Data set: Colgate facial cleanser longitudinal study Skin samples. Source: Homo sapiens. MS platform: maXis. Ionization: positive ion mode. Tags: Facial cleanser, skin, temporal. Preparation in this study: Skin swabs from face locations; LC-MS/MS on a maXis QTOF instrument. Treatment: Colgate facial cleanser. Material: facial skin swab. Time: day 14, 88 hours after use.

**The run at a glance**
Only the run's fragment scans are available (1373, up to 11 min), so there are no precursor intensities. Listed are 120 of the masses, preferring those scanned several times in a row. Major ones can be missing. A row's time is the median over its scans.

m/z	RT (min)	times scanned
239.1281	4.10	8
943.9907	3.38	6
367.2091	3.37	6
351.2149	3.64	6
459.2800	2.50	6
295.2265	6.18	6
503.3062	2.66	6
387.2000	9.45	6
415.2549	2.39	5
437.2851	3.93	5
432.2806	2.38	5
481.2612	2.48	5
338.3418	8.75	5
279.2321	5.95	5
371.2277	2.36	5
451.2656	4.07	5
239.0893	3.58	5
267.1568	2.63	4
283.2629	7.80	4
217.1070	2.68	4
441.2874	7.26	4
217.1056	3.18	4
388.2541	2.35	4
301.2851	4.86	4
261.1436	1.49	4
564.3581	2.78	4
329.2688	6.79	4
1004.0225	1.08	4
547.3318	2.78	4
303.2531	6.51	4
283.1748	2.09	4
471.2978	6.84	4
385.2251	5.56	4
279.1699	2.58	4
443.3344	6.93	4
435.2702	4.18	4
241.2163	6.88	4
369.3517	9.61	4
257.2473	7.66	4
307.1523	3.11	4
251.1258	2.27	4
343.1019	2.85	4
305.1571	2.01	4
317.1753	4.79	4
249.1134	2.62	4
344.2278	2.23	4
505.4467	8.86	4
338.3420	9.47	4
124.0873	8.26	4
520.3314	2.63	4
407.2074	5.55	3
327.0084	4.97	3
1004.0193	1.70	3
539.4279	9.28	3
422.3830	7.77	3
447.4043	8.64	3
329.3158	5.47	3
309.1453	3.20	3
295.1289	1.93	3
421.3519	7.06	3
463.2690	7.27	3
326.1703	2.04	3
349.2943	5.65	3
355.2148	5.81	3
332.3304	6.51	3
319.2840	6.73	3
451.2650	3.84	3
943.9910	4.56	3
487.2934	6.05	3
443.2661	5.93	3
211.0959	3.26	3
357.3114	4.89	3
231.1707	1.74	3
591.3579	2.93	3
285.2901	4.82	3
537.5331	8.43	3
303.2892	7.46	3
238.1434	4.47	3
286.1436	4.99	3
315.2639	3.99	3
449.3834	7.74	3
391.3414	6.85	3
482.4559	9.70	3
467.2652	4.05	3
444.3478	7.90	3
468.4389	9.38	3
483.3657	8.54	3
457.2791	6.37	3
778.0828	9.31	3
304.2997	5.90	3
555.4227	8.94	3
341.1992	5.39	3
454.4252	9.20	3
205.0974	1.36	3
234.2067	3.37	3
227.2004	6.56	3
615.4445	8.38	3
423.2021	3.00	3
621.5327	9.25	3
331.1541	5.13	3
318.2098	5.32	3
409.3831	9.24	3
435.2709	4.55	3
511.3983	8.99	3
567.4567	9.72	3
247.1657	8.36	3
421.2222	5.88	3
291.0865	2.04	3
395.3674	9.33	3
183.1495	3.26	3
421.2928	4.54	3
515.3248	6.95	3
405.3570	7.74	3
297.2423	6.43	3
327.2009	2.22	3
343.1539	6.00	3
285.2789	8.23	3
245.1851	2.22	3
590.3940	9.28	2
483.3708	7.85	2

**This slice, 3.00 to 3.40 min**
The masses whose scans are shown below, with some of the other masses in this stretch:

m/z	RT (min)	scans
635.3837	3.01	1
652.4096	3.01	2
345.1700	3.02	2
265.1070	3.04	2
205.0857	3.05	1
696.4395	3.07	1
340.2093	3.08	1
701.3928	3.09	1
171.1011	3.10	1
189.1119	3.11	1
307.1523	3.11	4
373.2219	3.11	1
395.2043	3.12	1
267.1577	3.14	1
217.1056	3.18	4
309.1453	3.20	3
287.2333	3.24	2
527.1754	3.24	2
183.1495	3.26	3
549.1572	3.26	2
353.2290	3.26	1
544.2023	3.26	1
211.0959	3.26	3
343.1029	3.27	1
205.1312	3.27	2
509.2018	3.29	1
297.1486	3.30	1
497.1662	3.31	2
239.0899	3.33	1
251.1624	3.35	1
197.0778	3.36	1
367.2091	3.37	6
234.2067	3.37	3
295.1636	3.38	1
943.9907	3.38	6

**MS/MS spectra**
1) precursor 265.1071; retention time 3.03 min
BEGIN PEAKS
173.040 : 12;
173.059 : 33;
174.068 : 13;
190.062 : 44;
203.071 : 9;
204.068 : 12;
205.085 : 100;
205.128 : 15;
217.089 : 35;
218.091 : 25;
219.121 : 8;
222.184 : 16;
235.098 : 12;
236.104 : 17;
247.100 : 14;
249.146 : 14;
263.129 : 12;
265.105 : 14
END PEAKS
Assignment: The ion is C14H17O5+. A better scan would help confirm this.
Annotated peaks:
- m/z 173.059 C11H9O2+ (C3H8O3 lost)
- m/z 203.071 C12H11O3+ (C2H6O2 lost)
- m/z 205.085 C12H13O3+ (C2H4O2 lost)
- m/z 235.098 C13H15O4+ (CH2O lost)
- m/z 265.105 C14H17O5+ (precursor)

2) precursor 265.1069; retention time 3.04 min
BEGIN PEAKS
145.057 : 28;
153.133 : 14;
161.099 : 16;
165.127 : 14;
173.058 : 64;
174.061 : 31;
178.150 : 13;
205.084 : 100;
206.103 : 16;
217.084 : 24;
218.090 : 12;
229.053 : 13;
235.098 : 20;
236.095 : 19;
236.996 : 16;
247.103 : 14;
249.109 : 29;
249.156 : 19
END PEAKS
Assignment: Likely formula C14H16O5 ([M+H]+, ion C14H17O5+).

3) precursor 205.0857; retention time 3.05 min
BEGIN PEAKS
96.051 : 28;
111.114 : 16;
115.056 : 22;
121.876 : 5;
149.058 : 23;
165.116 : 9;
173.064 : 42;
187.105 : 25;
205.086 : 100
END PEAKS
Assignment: The ion is C12H13O3+. A better scan would help confirm this. Some main peaks are unassigned, so the spectrum may be mixed.

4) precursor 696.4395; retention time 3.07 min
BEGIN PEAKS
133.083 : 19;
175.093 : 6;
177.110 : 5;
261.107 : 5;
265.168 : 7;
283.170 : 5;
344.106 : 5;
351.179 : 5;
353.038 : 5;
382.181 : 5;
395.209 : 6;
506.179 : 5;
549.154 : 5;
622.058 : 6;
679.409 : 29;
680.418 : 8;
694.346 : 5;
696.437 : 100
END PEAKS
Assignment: Best ion formula, uncertain: C30H66NO16+. A better scan would help confirm this.

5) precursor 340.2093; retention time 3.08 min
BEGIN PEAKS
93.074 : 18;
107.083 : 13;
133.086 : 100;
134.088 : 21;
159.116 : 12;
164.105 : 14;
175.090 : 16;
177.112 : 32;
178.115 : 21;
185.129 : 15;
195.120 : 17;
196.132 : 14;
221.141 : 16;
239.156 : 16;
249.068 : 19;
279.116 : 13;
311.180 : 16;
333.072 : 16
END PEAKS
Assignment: Best ion formula, uncertain: C18H30NO5+. A better scan would help confirm this.

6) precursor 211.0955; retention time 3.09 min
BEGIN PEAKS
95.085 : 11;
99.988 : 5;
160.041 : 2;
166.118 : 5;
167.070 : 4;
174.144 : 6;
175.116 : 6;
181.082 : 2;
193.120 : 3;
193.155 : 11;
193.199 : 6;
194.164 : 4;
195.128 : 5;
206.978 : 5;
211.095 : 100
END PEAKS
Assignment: Best ion formula, uncertain: C9H16NaO4+. A better scan would help confirm this.

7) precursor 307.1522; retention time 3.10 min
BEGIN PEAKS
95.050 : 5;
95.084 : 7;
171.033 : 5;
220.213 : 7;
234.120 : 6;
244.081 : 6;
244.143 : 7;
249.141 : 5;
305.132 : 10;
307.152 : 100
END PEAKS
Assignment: Best ion formula, uncertain: C15H24NaO5+. A better scan would help confirm this.

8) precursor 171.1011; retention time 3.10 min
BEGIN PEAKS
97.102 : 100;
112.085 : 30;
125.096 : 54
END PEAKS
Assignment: Likely formula C9H14O3 ([M+H]+, ion C9H15O3+).
Chance of each structure for C9H14O3 [M+H]+:
- 3,3,4,4-tetramethyloxane-2,6-dione, CC1(C)CC(=O)OC(=O)C1(C)C (5%)
- 3,3,4,5-tetramethyloxane-2,6-dione, CC1C(=O)OC(=O)C(C)(C)C1C (3%)
- 3,3-dimethyl-4-propyloxolane-2,5-dione, CCCC1C(=O)OC(=O)C1(C)C (3%)
- not listed (89%)
Annotated peaks:
- m/z 97.102 C7H13+ (C2H2O3 lost)
- m/z 125.096 C8H13O+ (CH2O2 lost)

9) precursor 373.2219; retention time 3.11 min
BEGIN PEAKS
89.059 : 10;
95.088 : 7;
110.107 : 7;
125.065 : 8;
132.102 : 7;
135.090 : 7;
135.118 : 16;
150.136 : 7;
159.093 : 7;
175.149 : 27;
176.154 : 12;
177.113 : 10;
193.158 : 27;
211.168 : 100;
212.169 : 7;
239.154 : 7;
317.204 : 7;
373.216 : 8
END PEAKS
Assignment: Likely formula C19H32O7 ([M+H]+, ion C19H33O7+).
Annotated peaks:
- m/z 89.059 C4H9O2+
- m/z 135.118 C10H15+
- m/z 175.149 C13H19+ (C6H14O7 lost)
- m/z 193.158 C13H21O+ (C6H12O6 lost)
- m/z 211.168 C13H23O2+ (C6H10O5 lost)

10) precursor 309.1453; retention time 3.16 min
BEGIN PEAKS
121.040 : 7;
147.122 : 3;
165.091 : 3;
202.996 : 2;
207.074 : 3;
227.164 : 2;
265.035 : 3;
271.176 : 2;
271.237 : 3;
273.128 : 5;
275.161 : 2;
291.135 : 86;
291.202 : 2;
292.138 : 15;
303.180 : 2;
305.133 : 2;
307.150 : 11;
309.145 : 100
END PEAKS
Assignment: Mass differences fit H2O to 291.135. Formula candidates: C15H21N2O5+, score 0.45.

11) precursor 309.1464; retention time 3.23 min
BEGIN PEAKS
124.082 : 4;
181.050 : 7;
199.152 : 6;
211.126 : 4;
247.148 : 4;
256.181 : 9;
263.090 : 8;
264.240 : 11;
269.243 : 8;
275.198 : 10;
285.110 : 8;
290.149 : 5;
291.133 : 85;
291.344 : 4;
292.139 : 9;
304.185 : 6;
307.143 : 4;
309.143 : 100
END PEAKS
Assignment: Likely formula C15H20N2O5 ([M+H]+, ion C15H21N2O5+). A better scan would help confirm this.
Annotated peaks:
- m/z 181.050 C9H9O4+ (C6H12N2O lost)
- m/z 263.090 C14H15O5+ (CH6N2 lost)
- m/z 291.133 C15H19N2O4+ (H2O lost)
- m/z 309.143 C15H21N2O5+ (precursor)

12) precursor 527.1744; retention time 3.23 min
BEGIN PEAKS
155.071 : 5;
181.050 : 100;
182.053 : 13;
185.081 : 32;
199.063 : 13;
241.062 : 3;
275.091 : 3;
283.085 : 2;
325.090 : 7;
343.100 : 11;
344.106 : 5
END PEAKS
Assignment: [M+H]+ of C24H30O13; a weak lead is COc1cc(C(=O)OCC2OC(Oc3cc(OC)c(OC)c(OC)c3)C(O)C(O)C2O)cc(OC)c1O or something close to it. Class: Tannins.
Chance of each structure for C24H30O13 [M+H]+:
- COc1cc(C(=O)OCC2OC(Oc3cc(OC)c(OC)c(OC)c3)C(O)C(O)C2O)cc(OC)c1O (12%)
- COc1cc(OC)c(OC2OC(COC(=O)c3cc(OC)c(O)c(OC)c3)C(O)C(O)C2O)c(OC)c1 (in silico) (4%)
- not listed (84%)
Annotated peaks:
- m/z 155.071 C8H11O3+
- m/z 181.050 C9H9O4+
- m/z 185.081 C9H13O4+
- m/z 325.090 C15H17O8+
- m/z 343.100 C15H19O9+ (C9H12O4 lost)

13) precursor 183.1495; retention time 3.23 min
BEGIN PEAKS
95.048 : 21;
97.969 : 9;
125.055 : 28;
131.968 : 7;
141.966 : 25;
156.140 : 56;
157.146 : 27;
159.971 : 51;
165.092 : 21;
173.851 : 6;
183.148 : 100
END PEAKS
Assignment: The ion is C10H19N2O+. A better scan would help confirm this.

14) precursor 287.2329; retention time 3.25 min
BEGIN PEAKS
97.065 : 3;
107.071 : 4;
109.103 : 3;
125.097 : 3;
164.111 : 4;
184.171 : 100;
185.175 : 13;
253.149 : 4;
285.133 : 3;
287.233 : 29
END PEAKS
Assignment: Likely carboxymethyl-dimethyl-[3-(octanoylamino)propyl]azanium, CCCCCCCC(=O)NCCC[N+](C)(C)CC(=O)[O-] (C15H30N2O3, [M+H]+).
Chance of each structure for C15H30N2O3 [M+H]+:
- carboxymethyl-dimethyl-[3-(octanoylamino)propyl]azanium, CCCCCCCC(=O)NCCC[N+](C)(C)CC(=O)[O-] (80%)
- not listed (20%)
Annotated peaks:
- m/z 107.071 C4H11O3+ (C11H20N2 lost)
- m/z 184.171 C11H22NO+ (C4H9NO2 lost)
- m/z 287.233 C15H31N2O3+ (precursor)

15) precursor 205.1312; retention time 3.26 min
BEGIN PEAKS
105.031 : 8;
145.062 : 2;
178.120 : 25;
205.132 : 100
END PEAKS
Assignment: The ion is C10H18N2NaO+. A better scan would help confirm this.
Annotated peaks:
- m/z 105.031 C5H6NaO+ (C5H12N2 lost)
- m/z 145.062 C8H10NaO+ (C2H8N2 lost)
- m/z 178.120 C9H17NNaO+ (HCN lost)
- m/z 205.132 C10H18N2NaO+ (precursor)

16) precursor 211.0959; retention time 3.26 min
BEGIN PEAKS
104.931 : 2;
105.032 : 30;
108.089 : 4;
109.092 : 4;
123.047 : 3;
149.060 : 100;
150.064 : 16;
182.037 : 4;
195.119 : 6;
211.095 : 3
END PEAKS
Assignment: Likely 2-(2-Hydroxyethoxy)ethyl benzoate, O=C(OCCOCCO)c1ccccc1 (C11H14O4, [M+H]+). Class: Benzene and substituted derivatives. A better scan would help confirm this.
Chance of each structure for C11H14O4 [M+H]+:
- 2-(2-Hydroxyethoxy)ethyl benzoate, O=C(OCCOCCO)c1ccccc1 (77%)
- not listed (23%)
Annotated peaks:
- m/z 105.032 C7H5O+ benzoyl
- m/z 149.060 C9H9O2+ (C2H6O2 lost)
- m/z 211.095 C11H15O4+ (precursor)

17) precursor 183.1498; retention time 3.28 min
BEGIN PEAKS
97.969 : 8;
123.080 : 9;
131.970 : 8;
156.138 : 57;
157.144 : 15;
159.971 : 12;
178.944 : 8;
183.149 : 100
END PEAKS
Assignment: Likely formula C10H18N2O ([M+H]+, ion C10H19N2O+). A better scan would help confirm this.
Annotated peaks:
- m/z 123.080 C8H11O+ (C2H8N2 lost)
- m/z 156.138 C9H18NO+ (HCN lost)
- m/z 183.149 C10H19N2O+ (precursor)

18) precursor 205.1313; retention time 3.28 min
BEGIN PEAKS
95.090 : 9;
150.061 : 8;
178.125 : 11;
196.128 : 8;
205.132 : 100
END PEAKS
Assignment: Elutes with scan 17, and the two masses fit one molecule, C10H18N2O, as [M+H]+ there and [M+Na]+ here. So this ion is probably C10H18N2NaO+.

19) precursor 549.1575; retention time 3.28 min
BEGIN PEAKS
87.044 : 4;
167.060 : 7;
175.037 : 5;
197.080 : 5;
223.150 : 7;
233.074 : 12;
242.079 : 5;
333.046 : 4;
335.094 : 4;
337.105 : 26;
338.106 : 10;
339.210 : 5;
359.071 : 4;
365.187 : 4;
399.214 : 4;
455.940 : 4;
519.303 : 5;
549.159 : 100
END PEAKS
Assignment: Elutes with scan 12, and together they fit one molecule, C24H30O13, as [M+H]+ there and [M+Na]+ here. That would make the ion C24H30NaO13+.

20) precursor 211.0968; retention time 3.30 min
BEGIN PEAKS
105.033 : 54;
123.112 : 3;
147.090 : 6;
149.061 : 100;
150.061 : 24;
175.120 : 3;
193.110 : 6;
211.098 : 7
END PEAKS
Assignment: Likely 2-(2-Hydroxyethoxy)ethyl benzoate, O=C(OCCOCCO)c1ccccc1 (C11H14O4, [M+H]+). Class: Benzene and substituted derivatives.
Chance of each structure for C11H14O4 [M+H]+:
- 2-(2-Hydroxyethoxy)ethyl benzoate, O=C(OCCOCCO)c1ccccc1 (75%)
- not listed (25%)
Annotated peaks:
- m/z 105.033 C7H5O+ benzoyl
- m/z 149.061 C9H9O2+ (C2H6O2 lost)
- m/z 211.098 C11H15O4+ (precursor)

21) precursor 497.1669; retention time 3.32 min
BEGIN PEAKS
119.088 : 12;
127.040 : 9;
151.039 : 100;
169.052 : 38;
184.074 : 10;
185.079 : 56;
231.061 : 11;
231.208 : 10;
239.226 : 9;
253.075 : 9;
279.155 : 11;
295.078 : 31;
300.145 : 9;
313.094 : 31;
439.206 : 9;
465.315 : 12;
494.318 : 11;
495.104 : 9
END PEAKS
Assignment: Best ion formula, uncertain: C23H29O12+.
Chance of each structure for C23H28O12 [M+H]+:
- COc1cc(C(=O)OCC2OC(Oc3cc(OC)c(OC)c(OC)c3)C(O)C(O)C2O)ccc1O (12%)
- not listed (88%)
Annotated peaks:
- m/z 127.040 C6H7O3+
- m/z 151.039 C8H7O3+
- m/z 185.079 C9H13O4+
- m/z 313.094 C14H17O8+ (C9H12O4 lost)

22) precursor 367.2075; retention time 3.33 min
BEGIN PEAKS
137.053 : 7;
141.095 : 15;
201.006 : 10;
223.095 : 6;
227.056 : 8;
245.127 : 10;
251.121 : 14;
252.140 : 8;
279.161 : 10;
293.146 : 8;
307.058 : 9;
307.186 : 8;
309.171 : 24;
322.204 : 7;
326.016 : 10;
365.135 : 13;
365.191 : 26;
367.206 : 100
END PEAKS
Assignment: Best ion formula, uncertain: C18H32NaO6+. A better scan would help confirm this.

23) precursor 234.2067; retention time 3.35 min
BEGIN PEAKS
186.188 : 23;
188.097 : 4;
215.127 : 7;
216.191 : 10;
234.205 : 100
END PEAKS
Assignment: The ion is C12H28NO3+. A better scan would help confirm this.

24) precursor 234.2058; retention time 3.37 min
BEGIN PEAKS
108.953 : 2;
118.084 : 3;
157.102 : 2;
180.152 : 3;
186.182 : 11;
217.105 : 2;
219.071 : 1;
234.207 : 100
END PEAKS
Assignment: The ion is C12H28NO3+. A better scan would help confirm this.

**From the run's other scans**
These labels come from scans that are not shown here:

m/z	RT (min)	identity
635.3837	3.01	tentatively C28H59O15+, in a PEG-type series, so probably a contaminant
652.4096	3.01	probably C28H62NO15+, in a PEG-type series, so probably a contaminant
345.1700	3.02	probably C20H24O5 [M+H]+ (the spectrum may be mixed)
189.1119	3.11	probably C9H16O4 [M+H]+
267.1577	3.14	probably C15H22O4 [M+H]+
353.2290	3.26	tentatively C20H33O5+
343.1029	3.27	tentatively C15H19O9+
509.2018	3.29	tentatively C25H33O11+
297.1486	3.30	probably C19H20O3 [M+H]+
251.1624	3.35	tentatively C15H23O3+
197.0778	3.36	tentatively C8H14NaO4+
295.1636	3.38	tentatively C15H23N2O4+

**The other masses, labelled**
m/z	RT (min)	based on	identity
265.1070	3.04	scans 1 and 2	probably C14H16O5 [M+H]+
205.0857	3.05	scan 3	probably C12H13O3+ (the spectrum may be mixed)
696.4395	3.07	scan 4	tentatively C30H66NO16+, in a PEG-type series, so probably a contaminant
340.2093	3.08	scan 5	tentatively C18H30NO5+
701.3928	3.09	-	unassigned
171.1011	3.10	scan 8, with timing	probably [M+H-H2O]+ of the molecule that gives 189.1119 (C9H16O4)
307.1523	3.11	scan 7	tentatively C15H24NaO5+
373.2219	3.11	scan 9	probably C19H32O7 [M+H]+
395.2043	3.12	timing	probably [M+Na]+ of the molecule that gives 373.2219 (C19H32O7)
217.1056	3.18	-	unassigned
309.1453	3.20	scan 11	probably C15H20N2O5 [M+H]+
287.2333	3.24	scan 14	likely carboxymethyl-dimethyl-[3-(octanoylamino)propyl]azanium, C15H30N2O3 [M+H]+, usually a lab contaminant
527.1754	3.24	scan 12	tentatively COc1cc(C(=O)OCC2OC(Oc3cc(OC)c(OC)c(OC)c3)C(O)C(O)C2O)cc(OC)c1O or an isomer, C24H30O13 [M+H]+
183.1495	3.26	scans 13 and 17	probably C10H18N2O [M+H]+
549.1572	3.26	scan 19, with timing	probably [M+Na]+ of the molecule that gives 527.1754 (C24H30O13)
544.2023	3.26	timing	probably [M+NH4]+ of the molecule that gives 527.1754 (C24H30O13)
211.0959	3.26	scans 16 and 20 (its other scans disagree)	likely 2-(2-Hydroxyethoxy)ethyl benzoate, C11H14O4 [M+H]+, usually a lab contaminant
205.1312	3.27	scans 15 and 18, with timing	probably [M+Na]+ of the molecule that gives 183.1495 (C10H18N2O)
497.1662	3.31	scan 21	tentatively C23H29O12+
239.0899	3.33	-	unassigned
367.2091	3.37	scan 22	tentatively C18H32NaO6+
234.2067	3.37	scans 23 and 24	probably C12H28NO3+
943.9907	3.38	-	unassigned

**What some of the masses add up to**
- At 3.11 min, 2 masses probably come from one molecule, C9H16O4: 189.1119 [M+H]+ and 171.1011 [M+H-H2O]+.
- At 3.11 min, 2 masses probably come from one molecule, C19H32O7: 373.2219 [M+H]+ and 395.2043 [M+Na]+.
- At 3.24 min, 3 masses probably come from one molecule, tentatively COc1cc(C(=O)OCC2OC(Oc3cc(OC)c(OC)c(OC)c3)C(O)C(O)C2O)cc(OC)c1O or an isomer (C24H30O13): 527.1754 [M+H]+, 549.1572 [M+Na]+ and 544.2023 [M+NH4]+.
- At 3.26 min, 2 masses probably come from one molecule, C10H18N2O: 183.1495 [M+H]+ and 205.1312 [M+Na]+.